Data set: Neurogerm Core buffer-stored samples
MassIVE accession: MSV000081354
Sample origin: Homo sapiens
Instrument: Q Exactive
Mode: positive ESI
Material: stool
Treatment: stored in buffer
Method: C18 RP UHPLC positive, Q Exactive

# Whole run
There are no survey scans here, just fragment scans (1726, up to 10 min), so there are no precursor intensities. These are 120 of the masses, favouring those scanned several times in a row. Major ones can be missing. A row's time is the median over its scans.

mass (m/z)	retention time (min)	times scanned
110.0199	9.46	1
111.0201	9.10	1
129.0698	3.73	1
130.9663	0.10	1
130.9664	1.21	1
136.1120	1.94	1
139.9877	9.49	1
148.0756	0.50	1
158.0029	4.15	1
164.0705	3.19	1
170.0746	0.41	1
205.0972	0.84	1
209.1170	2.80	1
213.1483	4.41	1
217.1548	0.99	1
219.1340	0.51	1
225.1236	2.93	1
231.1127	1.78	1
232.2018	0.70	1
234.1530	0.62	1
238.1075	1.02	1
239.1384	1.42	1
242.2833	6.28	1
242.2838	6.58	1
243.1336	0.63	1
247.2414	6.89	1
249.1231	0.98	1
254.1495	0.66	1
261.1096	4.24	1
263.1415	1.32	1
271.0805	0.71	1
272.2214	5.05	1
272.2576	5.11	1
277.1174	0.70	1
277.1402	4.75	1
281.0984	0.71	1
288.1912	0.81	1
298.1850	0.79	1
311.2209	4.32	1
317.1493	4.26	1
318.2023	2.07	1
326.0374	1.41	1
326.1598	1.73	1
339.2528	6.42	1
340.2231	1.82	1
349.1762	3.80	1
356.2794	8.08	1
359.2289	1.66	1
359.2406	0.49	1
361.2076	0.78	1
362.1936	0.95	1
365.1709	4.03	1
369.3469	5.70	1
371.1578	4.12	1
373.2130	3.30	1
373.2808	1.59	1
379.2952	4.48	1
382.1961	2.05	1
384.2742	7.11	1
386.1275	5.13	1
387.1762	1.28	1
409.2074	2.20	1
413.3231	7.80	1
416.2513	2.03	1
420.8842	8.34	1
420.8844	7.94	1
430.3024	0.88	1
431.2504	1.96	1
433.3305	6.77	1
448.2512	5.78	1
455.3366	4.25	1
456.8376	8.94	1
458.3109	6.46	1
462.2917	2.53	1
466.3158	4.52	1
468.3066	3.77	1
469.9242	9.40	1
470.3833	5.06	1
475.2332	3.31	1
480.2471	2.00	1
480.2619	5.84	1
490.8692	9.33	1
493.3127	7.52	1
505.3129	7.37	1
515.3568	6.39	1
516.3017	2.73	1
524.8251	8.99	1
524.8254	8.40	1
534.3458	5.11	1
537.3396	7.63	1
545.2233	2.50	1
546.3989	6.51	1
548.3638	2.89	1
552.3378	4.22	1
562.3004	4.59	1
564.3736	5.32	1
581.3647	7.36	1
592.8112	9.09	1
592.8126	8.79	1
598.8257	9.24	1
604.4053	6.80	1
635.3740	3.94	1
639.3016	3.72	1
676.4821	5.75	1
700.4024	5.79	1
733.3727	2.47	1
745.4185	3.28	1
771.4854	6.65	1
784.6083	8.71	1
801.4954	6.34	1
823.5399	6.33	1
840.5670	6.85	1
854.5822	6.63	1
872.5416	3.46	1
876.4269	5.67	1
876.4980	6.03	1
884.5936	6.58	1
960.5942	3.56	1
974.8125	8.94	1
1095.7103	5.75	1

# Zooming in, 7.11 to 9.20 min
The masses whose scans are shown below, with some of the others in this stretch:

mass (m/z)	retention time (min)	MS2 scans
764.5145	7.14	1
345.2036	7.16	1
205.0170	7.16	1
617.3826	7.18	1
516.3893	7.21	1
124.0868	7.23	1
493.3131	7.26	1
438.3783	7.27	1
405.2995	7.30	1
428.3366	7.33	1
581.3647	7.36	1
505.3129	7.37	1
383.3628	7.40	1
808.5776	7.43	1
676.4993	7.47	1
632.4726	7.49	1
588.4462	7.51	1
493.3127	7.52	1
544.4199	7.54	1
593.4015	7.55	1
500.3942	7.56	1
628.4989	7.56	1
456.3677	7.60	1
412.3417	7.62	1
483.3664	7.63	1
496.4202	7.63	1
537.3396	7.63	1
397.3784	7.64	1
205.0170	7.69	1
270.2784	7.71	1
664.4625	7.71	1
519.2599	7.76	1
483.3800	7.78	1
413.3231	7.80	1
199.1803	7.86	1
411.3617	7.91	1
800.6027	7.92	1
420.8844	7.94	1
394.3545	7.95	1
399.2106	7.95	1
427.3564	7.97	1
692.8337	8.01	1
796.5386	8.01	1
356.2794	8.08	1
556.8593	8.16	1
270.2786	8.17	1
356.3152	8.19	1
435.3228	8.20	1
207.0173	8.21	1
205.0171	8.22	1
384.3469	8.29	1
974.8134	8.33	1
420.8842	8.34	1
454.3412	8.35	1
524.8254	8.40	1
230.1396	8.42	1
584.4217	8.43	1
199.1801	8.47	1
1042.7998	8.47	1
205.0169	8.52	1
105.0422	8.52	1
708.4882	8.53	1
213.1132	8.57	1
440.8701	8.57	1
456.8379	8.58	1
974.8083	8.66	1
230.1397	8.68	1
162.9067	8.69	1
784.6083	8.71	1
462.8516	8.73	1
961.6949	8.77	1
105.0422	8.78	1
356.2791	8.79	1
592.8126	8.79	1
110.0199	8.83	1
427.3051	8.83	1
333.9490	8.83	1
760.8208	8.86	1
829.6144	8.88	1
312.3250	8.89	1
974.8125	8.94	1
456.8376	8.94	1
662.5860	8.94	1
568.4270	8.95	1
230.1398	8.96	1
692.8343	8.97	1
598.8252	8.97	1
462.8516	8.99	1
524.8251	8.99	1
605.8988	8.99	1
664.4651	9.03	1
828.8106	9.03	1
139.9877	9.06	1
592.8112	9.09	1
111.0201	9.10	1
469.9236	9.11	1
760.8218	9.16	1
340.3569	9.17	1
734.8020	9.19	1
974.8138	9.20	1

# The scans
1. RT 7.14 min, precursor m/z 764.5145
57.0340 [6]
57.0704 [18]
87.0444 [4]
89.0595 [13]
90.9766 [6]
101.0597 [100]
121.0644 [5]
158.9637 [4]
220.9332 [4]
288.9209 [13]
Fragments with one fitting formula: 101.0597 C5H9O2+, 89.0595 C4H9O2+, 57.0704 C4H9+, 57.0340 C3H5O+. No confident formula. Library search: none.

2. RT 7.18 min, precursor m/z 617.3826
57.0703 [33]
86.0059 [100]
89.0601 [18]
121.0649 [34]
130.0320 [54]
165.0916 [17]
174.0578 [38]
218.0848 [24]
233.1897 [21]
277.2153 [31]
Fragments with one fitting formula: 165.0916 C10H13O2+, 121.0649 C8H9O+, 89.0601 C4H9O2+, 57.0703 C4H9+. Often a marker: 89.0601 (polyethylene glycol unit); isomers are possible. No confident formula. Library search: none.

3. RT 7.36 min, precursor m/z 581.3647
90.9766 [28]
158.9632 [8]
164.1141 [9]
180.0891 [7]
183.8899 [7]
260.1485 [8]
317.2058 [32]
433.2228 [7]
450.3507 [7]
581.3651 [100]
Tentative composition C30H54NaO9+. This ion alone may not settle the call.

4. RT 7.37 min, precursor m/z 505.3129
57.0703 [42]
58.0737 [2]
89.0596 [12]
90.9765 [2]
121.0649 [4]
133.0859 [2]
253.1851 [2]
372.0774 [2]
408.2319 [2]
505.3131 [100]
Fragments with one fitting formula: 121.0649 C8H9O+, 89.0596 C4H9O2+, 57.0703 C4H9+. Often a marker: 89.0596 (polyethylene glycol unit); isomers are possible. Candidate ion formulas, none certain: C27H46NaO7+, score 0.17. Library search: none.

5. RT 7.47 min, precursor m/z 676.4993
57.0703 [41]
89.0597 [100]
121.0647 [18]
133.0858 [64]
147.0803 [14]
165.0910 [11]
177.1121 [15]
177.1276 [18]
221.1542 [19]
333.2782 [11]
Likely formula C36H66O10 ([M+NH4]+, ion C36H70NO10+). Confidence 1.00.
Peaks:
  57.0703: C4H9+
  121.0647: C8H9O+
  147.0803: C10H11O+
  165.0910: C10H13O2+
  177.1276: C12H17O+
  221.1542: C14H21O2+
  333.2782: C22H37O2+
Structure candidates for C36H66O10 [M+NH4]+, most likely first:
  15% CCCCCCCCCCCCc1ccc(OCCOCCOCCOCCOCCOCCOCCOCCOCCO)cc1
  4% CC(C)(C)CC(C)(C)c1ccc(OCCOCCOCCOCCOCCOCCOCCOCCOCCO)c(C(C)(C)C)c1 (in silico)
  81% something else

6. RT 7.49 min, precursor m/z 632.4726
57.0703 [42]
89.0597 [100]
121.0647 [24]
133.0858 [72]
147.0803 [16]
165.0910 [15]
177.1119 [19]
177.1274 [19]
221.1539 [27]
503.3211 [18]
Likely formula C34H62O9 ([M+NH4]+, ion C34H66NO9+). Confidence 1.00. Likely class: Benzene and substituted derivatives.
Peaks:
  57.0703: C4H9+
  121.0647: C8H9O+
  147.0803: C10H11O+
  165.0910: C10H13O2+
  177.1274: C12H17O+
  221.1539: C14H21O2+
  503.3211: C26H47O9+

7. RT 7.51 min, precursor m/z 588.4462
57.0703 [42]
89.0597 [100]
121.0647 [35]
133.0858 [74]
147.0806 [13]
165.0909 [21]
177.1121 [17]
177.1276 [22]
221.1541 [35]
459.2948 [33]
Likely formula C32H58O8 ([M+NH4]+, ion C32H62NO8+). Confidence 1.00. Likely class: Benzene and substituted derivatives.
Peaks:
  57.0703: C4H9+
  121.0647: C8H9O+
  147.0806: C10H11O+
  165.0909: C10H13O2+
  177.1276: C12H17O+
  221.1541: C14H21O2+
  459.2948: C24H43O8+

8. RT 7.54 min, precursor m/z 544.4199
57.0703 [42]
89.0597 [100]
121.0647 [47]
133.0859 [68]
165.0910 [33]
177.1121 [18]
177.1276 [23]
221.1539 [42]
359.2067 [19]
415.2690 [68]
Composition C30H58NO7+; not identified further. Confidence 1.00. Likely class: Benzene and substituted derivatives.
Peaks:
  57.0703: C4H9+
  121.0647: C8H9O+
  165.0910: C10H13O2+
  177.1276: C12H17O+
  221.1539: C14H21O2+
  359.2067: C18H31O7+
  415.2690: C22H39O7+

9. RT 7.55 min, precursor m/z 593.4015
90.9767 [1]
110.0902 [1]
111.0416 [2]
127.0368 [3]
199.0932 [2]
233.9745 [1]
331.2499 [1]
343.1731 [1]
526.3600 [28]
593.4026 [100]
Appears at about the same time as scan 7, and together they fit one molecule, C32H58O8, as [M+NH4]+ there and [M+Na]+ here. The ion is then C32H58NaO8+.

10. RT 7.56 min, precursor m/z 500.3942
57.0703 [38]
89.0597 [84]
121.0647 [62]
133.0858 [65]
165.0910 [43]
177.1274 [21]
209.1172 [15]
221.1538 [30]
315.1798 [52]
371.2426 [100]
Likely formula C28H50O6 ([M+NH4]+, ion C28H54NO6+). Confidence 0.99. Likely class: Benzene and substituted derivatives.
Peaks:
  57.0703: C4H9+
  121.0647: C8H9O+
  165.0910: C10H13O2+
  177.1274: C12H17O+
  209.1172: C12H17O3+
  221.1538: C14H21O2+
  315.1798: C16H27O6+
  371.2426: C20H35O6+

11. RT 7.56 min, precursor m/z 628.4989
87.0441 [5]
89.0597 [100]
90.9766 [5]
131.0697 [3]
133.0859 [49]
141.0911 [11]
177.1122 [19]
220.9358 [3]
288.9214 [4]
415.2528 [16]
[M+NH4]+ of C32H66O10; a weak lead is CCCCCCCCCCCCCCOCCOCCOCCOCCOCCOCCOCCOCCOCCO or something close to it. Confidence 0.65. Likely class: Organooxygen compounds.
Peaks:
  87.0441: C4H7O2+
  89.0597: C4H9O2+
  133.0859: C6H13O3+
  141.0911: C8H13O2+
  177.1122: C8H17O4+
  415.2528: C18H39O10+

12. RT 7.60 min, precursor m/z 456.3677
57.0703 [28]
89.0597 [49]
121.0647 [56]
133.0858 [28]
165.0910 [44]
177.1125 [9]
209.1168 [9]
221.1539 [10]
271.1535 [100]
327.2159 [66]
Likely formula C26H46O5 ([M+NH4]+, ion C26H50NO5+). Confidence 0.98. Likely class: Benzene and substituted derivatives.
Peaks:
  57.0703: C4H9+
  121.0647: C8H9O+
  165.0910: C10H13O2+
  209.1168: C12H17O3+
  221.1539: C14H21O2+
  271.1535: C14H23O5+
  327.2159: C18H31O5+

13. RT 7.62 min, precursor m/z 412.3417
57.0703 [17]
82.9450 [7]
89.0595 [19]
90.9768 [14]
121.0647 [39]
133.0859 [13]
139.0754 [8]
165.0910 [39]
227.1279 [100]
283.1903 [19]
Likely formula C24H42O4 ([M+NH4]+, ion C24H46NO4+). Confidence 0.93.
Peaks:
  57.0703: C4H9+
  121.0647: C8H9O+
  139.0754: C8H11O2+
  165.0910: C10H13O2+
  227.1279: C12H19O4+
  283.1903: C16H27O4+
Structure candidates for C24H42O4 [M+NH4]+, most likely first:
  26% 2-[2-(2-dodecoxyethoxy)ethoxy]ethoxybenzene, CCCCCCCCCCCCOCCOCCOCCOc1ccccc1
  74% something else

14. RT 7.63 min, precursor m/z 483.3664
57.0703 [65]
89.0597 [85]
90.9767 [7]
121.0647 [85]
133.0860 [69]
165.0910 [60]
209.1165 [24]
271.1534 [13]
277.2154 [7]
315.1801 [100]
Comes out with scan 10, and the two masses fit one molecule, C28H50O6, as [M+NH4]+ there and [M+H]+ here. That would make the ion C28H51O6+.
Peaks:
  57.0703: C4H9+
  121.0647: C8H9O+
  165.0910: C10H13O2+
  209.1165: C12H17O3+
  271.1534: C14H23O5+
  277.2154: C18H29O2+
  315.1801: C16H27O6+

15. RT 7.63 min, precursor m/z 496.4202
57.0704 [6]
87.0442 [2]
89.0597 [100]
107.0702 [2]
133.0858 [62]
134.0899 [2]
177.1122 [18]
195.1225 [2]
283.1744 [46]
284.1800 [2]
Likely formula C26H54O7 ([M+NH4]+, ion C26H58NO7+). Confidence 0.92. Likely class: Organooxygen compounds.
Peaks:
  57.0704: C4H9+
  283.1744: C12H27O7+

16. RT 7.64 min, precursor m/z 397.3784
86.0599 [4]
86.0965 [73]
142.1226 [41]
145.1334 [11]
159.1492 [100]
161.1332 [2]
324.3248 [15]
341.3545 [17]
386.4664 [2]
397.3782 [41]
Likely formula C24H48N2O2 ([M+H]+, ion C24H49N2O2+). Confidence 0.97.
Peaks:
  86.0965: C5H12N+
  142.1226: C8H16NO+
  145.1334: C7H17N2O+
  159.1492: C8H19N2O+
  324.3248: C21H42NO+ (C3H7NO lost)
  397.3782: precursor
Structure candidates for C24H48N2O2 [M+H]+, most likely first:
  13% CCCCCCCCCCCCCCCC(=O)NCCCCCNC(=O)CC (in silico)
  87% something else

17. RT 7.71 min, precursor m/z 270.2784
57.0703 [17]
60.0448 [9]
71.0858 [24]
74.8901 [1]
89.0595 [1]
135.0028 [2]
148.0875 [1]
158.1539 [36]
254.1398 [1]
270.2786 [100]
Likely formula C17H35NO ([M+H]+, ion C17H36NO+). Confidence 0.95.
Peaks:
  57.0703: C4H9+
  60.0448: C2H6NO+
  71.0858: C5H11+
  158.1539: C9H20NO+
  270.2786: precursor
Structure candidates for C17H35NO [M+H]+, most likely first:
  28% N,N-bis(2-ethylhexyl)formamide, CCCCC(CC)CN(C=O)CC(CC)CCCC
  6% N,N-dioctylformamide, CCCCCCCCN(C=O)CCCCCCCC
  4% N-octylnonanamide, CCCCCCCCNC(=O)CCCCCCCC
  62% something else

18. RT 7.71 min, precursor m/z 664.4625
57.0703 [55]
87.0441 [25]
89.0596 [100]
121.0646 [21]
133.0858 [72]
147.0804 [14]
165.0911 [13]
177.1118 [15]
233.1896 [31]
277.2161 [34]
Likely formula C34H62O11 ([M+NH4]+, ion C34H66NO11+). Confidence 0.98.
Peaks:
  57.0703: C4H9+
  87.0441: C4H7O2+
  89.0596: C4H9O2+
  121.0646: C8H9O+
  133.0858: C6H13O3+
  147.0804: C10H11O+
  165.0911: C10H13O2+
  177.1118: C8H17O4+
  233.1896: C16H25O+
  277.2161: C18H29O2+
Structure candidates for C34H62O11 [M+NH4]+, most likely first:
  48% Oxtoxynol-10, CC(C)(C)CC(C)(C)c1ccc(OCCOCCOCCOCCOCCOCCOCCOCCOCCOCCO)cc1
  10% CCCCCCCCc1ccc(OCCOCCOCCOCCOCCOCCOCCOCCOCCOCCO)cc1
  42% something else

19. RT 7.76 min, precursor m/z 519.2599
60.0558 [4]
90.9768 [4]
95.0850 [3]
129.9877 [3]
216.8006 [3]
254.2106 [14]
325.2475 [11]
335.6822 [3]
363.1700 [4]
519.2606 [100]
Fragments with one fitting formula: 95.0850 C7H11+. No confident formula. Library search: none.

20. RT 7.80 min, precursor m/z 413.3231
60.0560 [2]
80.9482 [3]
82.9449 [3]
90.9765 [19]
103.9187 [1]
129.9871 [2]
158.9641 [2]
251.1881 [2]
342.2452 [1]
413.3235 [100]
Composition C22H46NaO5+; not identified further. This ion alone may not settle the call.

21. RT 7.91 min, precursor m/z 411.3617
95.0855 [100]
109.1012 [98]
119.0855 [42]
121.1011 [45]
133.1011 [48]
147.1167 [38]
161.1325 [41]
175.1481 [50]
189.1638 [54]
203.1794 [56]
Composition C29H47O+; not identified further. Confidence 1.00. Likely class: Prenol lipids.
Peaks:
  95.0855: C7H11+
  109.1012: C8H13+
  119.0855: C9H11+
  121.1011: C9H13+
  133.1011: C10H13+
  147.1167: C11H15+
  161.1325: C12H17+
  175.1481: C13H19+
  189.1638: C14H21+
  203.1794: C15H23+

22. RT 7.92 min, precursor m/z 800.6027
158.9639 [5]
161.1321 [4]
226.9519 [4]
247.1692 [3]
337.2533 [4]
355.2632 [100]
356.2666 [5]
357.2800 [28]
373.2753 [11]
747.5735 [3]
Tentative composition C48H82NO8+. Confidence 0.61.
Peaks:
  161.1321: C12H17+
  355.2632: C24H35O2+
  357.2800: C24H37O2+
  373.2753: C27H35N+•
Structure candidates for C48H78O8 [M+NH4]+, most likely first:
  24% CC(CCC(=O)O)C1CCC2C3C(O)CC4CC(OC(=O)CCC(C)C5CCC6C7C(O)CC8CC(O)CCC8(C)C7CC(O)C56C)CCC4(C)C3CCC12C
  16% CC(CCC(=O)OC1CCC2(C)C(C1)CC(O)C1C2CC(O)C2(C)C(C(C)CCC(=O)O)CCC12)C1CCC2C3CCC4CC(O)CCC4(C)C3CC(O)C12C
  15% CC(CCC(=O)OC1CCC2(C)C(C1)CC(O)C1C2CC(O)C2(C)C(C(C)CCC(=O)O)CCC12)C1CCC2C3C(O)CC4CC(O)CCC4(C)C3CCC12C
  45% something else

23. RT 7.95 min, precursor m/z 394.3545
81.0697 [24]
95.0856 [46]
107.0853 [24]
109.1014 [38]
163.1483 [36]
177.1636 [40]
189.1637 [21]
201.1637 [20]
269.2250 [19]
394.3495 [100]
Fragments with one fitting formula: 163.1483 C12H19+, 109.1014 C8H13+, 107.0853 C8H11+, 95.0856 C7H11+, 81.0697 C6H9+. No confident formula. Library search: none.

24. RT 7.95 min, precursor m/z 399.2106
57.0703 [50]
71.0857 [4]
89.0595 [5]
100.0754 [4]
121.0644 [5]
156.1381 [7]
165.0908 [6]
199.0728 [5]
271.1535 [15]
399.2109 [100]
Fragments with one fitting formula: 156.1381 C9H18NO+, 100.0754 C5H10NO+, 89.0595 C4H9O2+, 71.0857 C5H11+, 57.0703 C4H9+. No confident formula. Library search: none.

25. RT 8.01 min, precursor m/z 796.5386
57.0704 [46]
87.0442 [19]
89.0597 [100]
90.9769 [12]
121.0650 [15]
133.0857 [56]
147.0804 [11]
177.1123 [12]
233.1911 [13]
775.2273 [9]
Likely formula C40H74O14 ([M+NH4]+, ion C40H78NO14+). This scan alone may not settle the call. Confidence 0.83.
Peaks:
  57.0704: C4H9+
  87.0442: C4H7O2+
  89.0597: C4H9O2+
  121.0650: C8H9O+
  133.0857: C6H13O3+
  147.0804: C10H11O+
  177.1123: C8H17O4+
Structure candidates for C40H74O14 [M+NH4]+, most likely first:
  43% Triton X-100.13, CC(C)(C)CC(C)(C)c1ccc(OCCOCCOCCOCCOCCOCCOCCOCCOCCOCCOCCOCCOCCO)cc1
  13% CCCCCCCCc1ccc(OCCOCCOCCOCCOCCOCCOCCOCCOCCOCCOCCOCCOCCO)cc1
  44% something else

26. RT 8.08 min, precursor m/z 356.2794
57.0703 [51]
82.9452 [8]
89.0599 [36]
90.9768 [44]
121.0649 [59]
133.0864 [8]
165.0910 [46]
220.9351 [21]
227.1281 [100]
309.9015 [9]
[M+NH4]+ of C20H34O4; a weak lead is CC(C)(C)CC(C)(C)c1ccc(OCCOCCOCCO)cc1 or something close to it. Confidence 0.52. Likely class: Benzene and substituted derivatives.
Peaks:
  57.0703: C4H9+
  121.0649: C8H9O+
  165.0910: C10H13O2+
  227.1281: C12H19O4+
Structure candidates for C20H34O4 [M+NH4]+, most likely first:
  41% CC(C)(C)CC(C)(C)c1ccc(OCCOCCOCCO)cc1
  59% something else

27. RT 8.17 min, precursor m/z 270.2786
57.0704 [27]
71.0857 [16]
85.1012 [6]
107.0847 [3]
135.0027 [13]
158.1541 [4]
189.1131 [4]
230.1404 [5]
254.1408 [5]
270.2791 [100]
Composition C17H36NO+; not identified further. Confidence 0.97.
Peaks:
  57.0704: C4H9+
  71.0857: C5H11+
  85.1012: C6H13+
  107.0847: C8H11+
  158.1541: C9H20NO+
  270.2791: precursor

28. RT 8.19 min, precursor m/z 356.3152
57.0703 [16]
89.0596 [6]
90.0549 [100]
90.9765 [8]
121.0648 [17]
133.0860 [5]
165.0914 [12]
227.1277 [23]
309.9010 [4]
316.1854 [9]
C21H41NO3, [M+H]+: CCCCCCCCCCCCCCCCCC(=O)NC(C)C(=O)O or an isomer (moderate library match). Chain, branch and double-bond positions are not determined.
Peaks:
  57.0703: C4H9+
  90.0549: C3H8NO2+
  121.0648: C8H9O+
  165.0914: C10H13O2+

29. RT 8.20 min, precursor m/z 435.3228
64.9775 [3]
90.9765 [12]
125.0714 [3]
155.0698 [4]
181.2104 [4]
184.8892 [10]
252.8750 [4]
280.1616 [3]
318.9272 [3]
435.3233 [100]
Composition C28H44NaO2+; not identified further. This ion alone may not settle the call.

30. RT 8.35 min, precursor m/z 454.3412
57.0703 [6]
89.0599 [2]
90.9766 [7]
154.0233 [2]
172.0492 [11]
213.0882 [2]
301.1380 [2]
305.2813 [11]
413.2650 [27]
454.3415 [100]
Fragments with one fitting formula: 89.0599 C4H9O2+, 57.0703 C4H9+. No confident formula. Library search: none.

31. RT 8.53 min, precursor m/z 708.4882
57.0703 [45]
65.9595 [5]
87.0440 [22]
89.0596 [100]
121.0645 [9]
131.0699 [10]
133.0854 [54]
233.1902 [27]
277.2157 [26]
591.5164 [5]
[M+NH4]+ of C36H66O12, probably Octoxynol-11, CC(C)(C)CC(C)(C)c1ccc(OCCOCCOCCOCCOCCOCCOCCOCCOCCOCCOCCO)cc1. Confidence 0.75. Likely class: Benzene and substituted derivatives.
Peaks:
  57.0703: C4H9+ from *C(C)(C)C
  87.0440: C4H7O2+
  89.0596: C4H9O2+ from *CCOCCO
  121.0645: C8H9O+
  131.0699: C6H11O3+
  133.0854: C6H13O3+ from *CCOCCOCCO
  233.1902: C16H25O+ from *CCOc1ccc(C(C)(C)CC(C)(C)C)cc1
  277.2157: C18H29O2+ from *CCOCCOc1ccc(C(C)(C)CC(C)(C)C)cc1
Structure candidates for C36H66O12 [M+NH4]+, most likely first:
  75% Octoxynol-11, CC(C)(C)CC(C)(C)c1ccc(OCCOCCOCCOCCOCCOCCOCCOCCOCCOCCOCCO)cc1
  3% CCCCCCCCc1ccc(OCCOCCOCCOCCOCCOCCOCCOCCOCCOCCOCCO)cc1
  22% something else

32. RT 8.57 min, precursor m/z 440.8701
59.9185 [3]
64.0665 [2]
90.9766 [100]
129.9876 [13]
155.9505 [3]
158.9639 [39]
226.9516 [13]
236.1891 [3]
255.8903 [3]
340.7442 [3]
Likely inorganic or metal-containing ion. Confidence 0.80.

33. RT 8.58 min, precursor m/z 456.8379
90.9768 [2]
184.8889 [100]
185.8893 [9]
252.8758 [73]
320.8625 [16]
Likely inorganic or metal-containing ion. Confidence 0.80.

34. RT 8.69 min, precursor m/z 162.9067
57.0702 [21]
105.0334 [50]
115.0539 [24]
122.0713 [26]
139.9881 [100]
No confident formula. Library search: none.

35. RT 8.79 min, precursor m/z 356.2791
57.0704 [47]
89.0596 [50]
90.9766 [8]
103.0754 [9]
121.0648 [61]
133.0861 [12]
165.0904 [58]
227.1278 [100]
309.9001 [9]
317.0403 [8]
[M+NH4]+ of C20H34O4; a weak lead is CC(C)(C)CC(C)(C)c1ccc(OCCOCCOCCO)cc1 or something close to it. Confidence 0.52. Likely class: Benzene and substituted derivatives.
Peaks:
  57.0704: C4H9+
  103.0754: C5H11O2+
  121.0648: C8H9O+
  165.0904: C10H13O2+
  227.1278: C12H19O4+
Structure candidates for C20H34O4 [M+NH4]+, most likely first:
  41% CC(C)(C)CC(C)(C)c1ccc(OCCOCCOCCO)cc1
  59% something else

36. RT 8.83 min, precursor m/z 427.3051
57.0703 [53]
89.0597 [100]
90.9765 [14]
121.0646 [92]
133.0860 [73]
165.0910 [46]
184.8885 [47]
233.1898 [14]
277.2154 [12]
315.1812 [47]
[M+H]+ of C24H42O6, probably CC(C)(C)CC(C)(C)c1ccc(OCCOCCOCCOCCOCCO)cc1. Confidence 0.71. Likely class: Benzene and substituted derivatives.
Peaks:
  57.0703: C4H9+ from *C(C)(C)C
  121.0646: C8H9O+
  165.0910: C10H13O2+
  233.1898: C16H25O+ from *CCOc1ccc(C(C)(C)CC(C)(C)C)cc1
  277.2154: C18H29O2+ from *CCOCCOc1ccc(C(C)(C)CC(C)(C)C)cc1
  315.1812: C16H27O6+ from *c1ccc(OCCOCCOCCOCCOCCO)cc1
Structure candidates for C24H42O6 [M+H]+, most likely first:
  71% CC(C)(C)CC(C)(C)c1ccc(OCCOCCOCCOCCOCCO)cc1
  29% something else

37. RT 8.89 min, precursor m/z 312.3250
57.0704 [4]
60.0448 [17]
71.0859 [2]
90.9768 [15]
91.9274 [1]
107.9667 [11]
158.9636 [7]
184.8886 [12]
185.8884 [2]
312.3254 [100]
[M+H]+ of C20H41NO; a weak lead is N-octadecylacetamide, CCCCCCCCCCCCCCCCCCNC(C)=O or something close to it.

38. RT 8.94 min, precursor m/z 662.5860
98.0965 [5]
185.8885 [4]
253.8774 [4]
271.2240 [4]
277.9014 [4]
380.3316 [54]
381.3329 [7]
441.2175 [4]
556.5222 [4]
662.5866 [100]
Tentative composition C45H76NO2+. Confidence 0.70.
Peaks:
  98.0965: C6H12N+
  380.3316: C27H42N+
  662.5866: precursor

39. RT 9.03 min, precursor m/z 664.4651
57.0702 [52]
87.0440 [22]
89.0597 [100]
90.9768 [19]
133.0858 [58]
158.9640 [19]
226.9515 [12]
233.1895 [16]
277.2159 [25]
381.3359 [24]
[M+NH4]+ of C34H62O11; best candidate, uncertain: Oxtoxynol-10, CC(C)(C)CC(C)(C)c1ccc(OCCOCCOCCOCCOCCOCCOCCOCCOCCOCCO)cc1. Confidence 0.51.
Peaks:
  57.0702: C4H9+
  87.0440: C4H7O2+
  89.0597: C4H9O2+
  133.0858: C6H13O3+
  233.1895: C16H25O+
  277.2159: C18H29O2+
  381.3359: C24H45O3+
Structure candidates for C34H62O11 [M+NH4]+, most likely first:
  51% Oxtoxynol-10, CC(C)(C)CC(C)(C)c1ccc(OCCOCCOCCOCCOCCOCCOCCOCCOCCOCCO)cc1
  7% CCCCCCCCc1ccc(OCCOCCOCCOCCOCCOCCOCCOCCOCCOCCO)cc1
  42% something else

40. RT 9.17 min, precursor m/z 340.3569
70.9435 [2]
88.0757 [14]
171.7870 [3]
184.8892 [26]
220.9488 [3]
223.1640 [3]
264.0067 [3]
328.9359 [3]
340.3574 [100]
Composition C22H46NO+; not identified further. This scan alone may not settle the call.

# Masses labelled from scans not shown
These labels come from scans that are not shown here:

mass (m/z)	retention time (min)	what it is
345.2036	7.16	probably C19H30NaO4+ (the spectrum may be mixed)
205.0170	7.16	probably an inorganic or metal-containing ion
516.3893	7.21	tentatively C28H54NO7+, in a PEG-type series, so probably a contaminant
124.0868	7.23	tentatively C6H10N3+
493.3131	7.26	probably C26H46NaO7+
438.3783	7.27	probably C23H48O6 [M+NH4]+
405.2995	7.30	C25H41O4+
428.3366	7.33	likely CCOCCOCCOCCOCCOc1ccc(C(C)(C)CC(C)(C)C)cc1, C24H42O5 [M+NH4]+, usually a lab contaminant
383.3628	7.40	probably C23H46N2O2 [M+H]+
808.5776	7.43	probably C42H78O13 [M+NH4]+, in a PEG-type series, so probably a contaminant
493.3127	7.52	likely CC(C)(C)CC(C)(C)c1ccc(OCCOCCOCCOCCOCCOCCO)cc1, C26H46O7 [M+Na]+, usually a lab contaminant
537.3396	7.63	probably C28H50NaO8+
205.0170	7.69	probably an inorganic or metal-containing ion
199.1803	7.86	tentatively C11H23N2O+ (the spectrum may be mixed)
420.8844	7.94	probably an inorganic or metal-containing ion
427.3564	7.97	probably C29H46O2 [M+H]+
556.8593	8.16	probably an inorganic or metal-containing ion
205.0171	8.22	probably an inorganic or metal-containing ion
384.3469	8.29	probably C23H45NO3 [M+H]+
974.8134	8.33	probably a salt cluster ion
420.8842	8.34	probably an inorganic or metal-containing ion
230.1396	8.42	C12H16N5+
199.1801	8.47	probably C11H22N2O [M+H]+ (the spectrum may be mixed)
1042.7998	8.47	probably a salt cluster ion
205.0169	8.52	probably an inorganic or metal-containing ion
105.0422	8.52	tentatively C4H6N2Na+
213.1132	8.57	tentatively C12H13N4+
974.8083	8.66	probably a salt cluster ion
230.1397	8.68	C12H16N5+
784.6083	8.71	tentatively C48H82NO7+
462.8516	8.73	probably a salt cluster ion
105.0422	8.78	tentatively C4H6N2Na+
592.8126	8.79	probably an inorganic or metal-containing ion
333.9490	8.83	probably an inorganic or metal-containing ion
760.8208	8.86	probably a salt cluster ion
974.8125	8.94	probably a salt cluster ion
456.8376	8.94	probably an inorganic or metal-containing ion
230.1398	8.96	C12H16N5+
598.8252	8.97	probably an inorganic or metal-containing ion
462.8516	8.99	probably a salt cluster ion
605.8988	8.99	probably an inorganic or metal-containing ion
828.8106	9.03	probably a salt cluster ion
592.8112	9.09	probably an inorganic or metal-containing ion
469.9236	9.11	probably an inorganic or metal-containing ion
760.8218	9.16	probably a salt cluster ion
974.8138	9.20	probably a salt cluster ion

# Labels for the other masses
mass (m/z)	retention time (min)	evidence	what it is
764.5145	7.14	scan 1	no label
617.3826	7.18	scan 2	no label
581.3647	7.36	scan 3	tentatively C30H54NaO9+
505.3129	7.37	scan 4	no label
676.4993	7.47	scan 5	probably C36H66O10 [M+NH4]+, in a PEG-type series, so probably a contaminant
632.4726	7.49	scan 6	probably C34H62O9 [M+NH4]+, in a PEG-type series, so probably a contaminant
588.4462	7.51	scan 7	probably C32H58O8 [M+NH4]+, in a PEG-type series, so probably a contaminant
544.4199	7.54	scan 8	C30H58NO7+, in a PEG-type series, so probably a contaminant
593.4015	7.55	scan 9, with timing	probably [M+Na]+ of the molecule that gives 588.4462 (C32H58O8), in a PEG-type series, so probably a contaminant
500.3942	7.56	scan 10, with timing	probably [M+NH4]+ of the molecule that gives 483.3664 (C28H50O6)
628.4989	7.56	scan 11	tentatively CCCCCCCCCCCCCCOCCOCCOCCOCCOCCOCCOCCOCCOCCO or an isomer, C32H66O10 [M+NH4]+, usually a lab contaminant
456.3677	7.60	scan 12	probably C26H46O5 [M+NH4]+, in a PEG-type series, so probably a contaminant
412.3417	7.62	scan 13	probably C24H42O4 [M+NH4]+, in a PEG-type series, so probably a contaminant
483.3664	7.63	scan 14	probably C28H50O6 [M+H]+
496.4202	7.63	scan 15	probably C26H54O7 [M+NH4]+
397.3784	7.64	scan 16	probably C24H48N2O2 [M+H]+
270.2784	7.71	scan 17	probably C17H35NO [M+H]+
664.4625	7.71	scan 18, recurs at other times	probably C34H62O11 [M+NH4]+ (perhaps background, or a peak's tail)
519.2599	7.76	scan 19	no label
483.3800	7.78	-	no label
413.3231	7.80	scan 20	probably C22H46NaO5+
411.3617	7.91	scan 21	C29H47O+
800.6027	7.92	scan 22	tentatively C48H82NO8+
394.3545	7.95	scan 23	no label
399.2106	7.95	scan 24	no label
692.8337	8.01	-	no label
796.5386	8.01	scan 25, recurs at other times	probably C40H74O14 [M+NH4]+ (perhaps background, or a peak's tail)
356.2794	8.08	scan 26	tentatively CC(C)(C)CC(C)(C)c1ccc(OCCOCCOCCO)cc1 or an isomer, C20H34O4 [M+NH4]+, usually a lab contaminant
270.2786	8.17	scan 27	C17H36NO+
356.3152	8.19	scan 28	tentatively CCCCCCCCCCCCCCCCCC(=O)NC(C)C(=O)O or an isomer, C21H41NO3 [M+H]+
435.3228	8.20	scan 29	probably C28H44NaO2+
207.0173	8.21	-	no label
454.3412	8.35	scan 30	no label
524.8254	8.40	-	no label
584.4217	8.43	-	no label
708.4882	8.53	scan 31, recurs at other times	likely Octoxynol-11, C36H66O12 [M+NH4]+, usually a lab contaminant (perhaps background, or a peak's tail)
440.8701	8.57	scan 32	probably an inorganic or metal-containing ion
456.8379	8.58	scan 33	probably an inorganic or metal-containing ion
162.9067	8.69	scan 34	no label
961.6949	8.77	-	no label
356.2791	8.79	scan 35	tentatively CC(C)(C)CC(C)(C)c1ccc(OCCOCCOCCO)cc1 or an isomer, C20H34O4 [M+NH4]+, usually a lab contaminant
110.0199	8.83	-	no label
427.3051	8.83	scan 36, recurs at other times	likely CC(C)(C)CC(C)(C)c1ccc(OCCOCCOCCOCCOCCO)cc1, C24H42O6 [M+H]+, usually a lab contaminant (perhaps background, or a peak's tail)
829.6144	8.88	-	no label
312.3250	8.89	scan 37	tentatively N-octadecylacetamide or an isomer, C20H41NO [M+H]+
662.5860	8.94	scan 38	tentatively C45H76NO2+
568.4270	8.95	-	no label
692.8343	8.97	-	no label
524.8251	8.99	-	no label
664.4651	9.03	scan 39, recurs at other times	tentatively Oxtoxynol-10, C34H62O11 [M+NH4]+, usually a lab contaminant (perhaps background, or a peak's tail)
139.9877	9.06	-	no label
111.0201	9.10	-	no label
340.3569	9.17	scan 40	probably C22H46NO+
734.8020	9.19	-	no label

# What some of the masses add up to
- At 7.51 min, 2 masses probably come from one molecule, C32H58O8, in a PEG-type series, so probably a contaminant: 588.4462 [M+NH4]+ and 593.4015 [M+Na]+.
- At 7.63 min, 2 masses probably come from one molecule, C28H50O6: 483.3664 [M+H]+ and 500.3942 [M+NH4]+.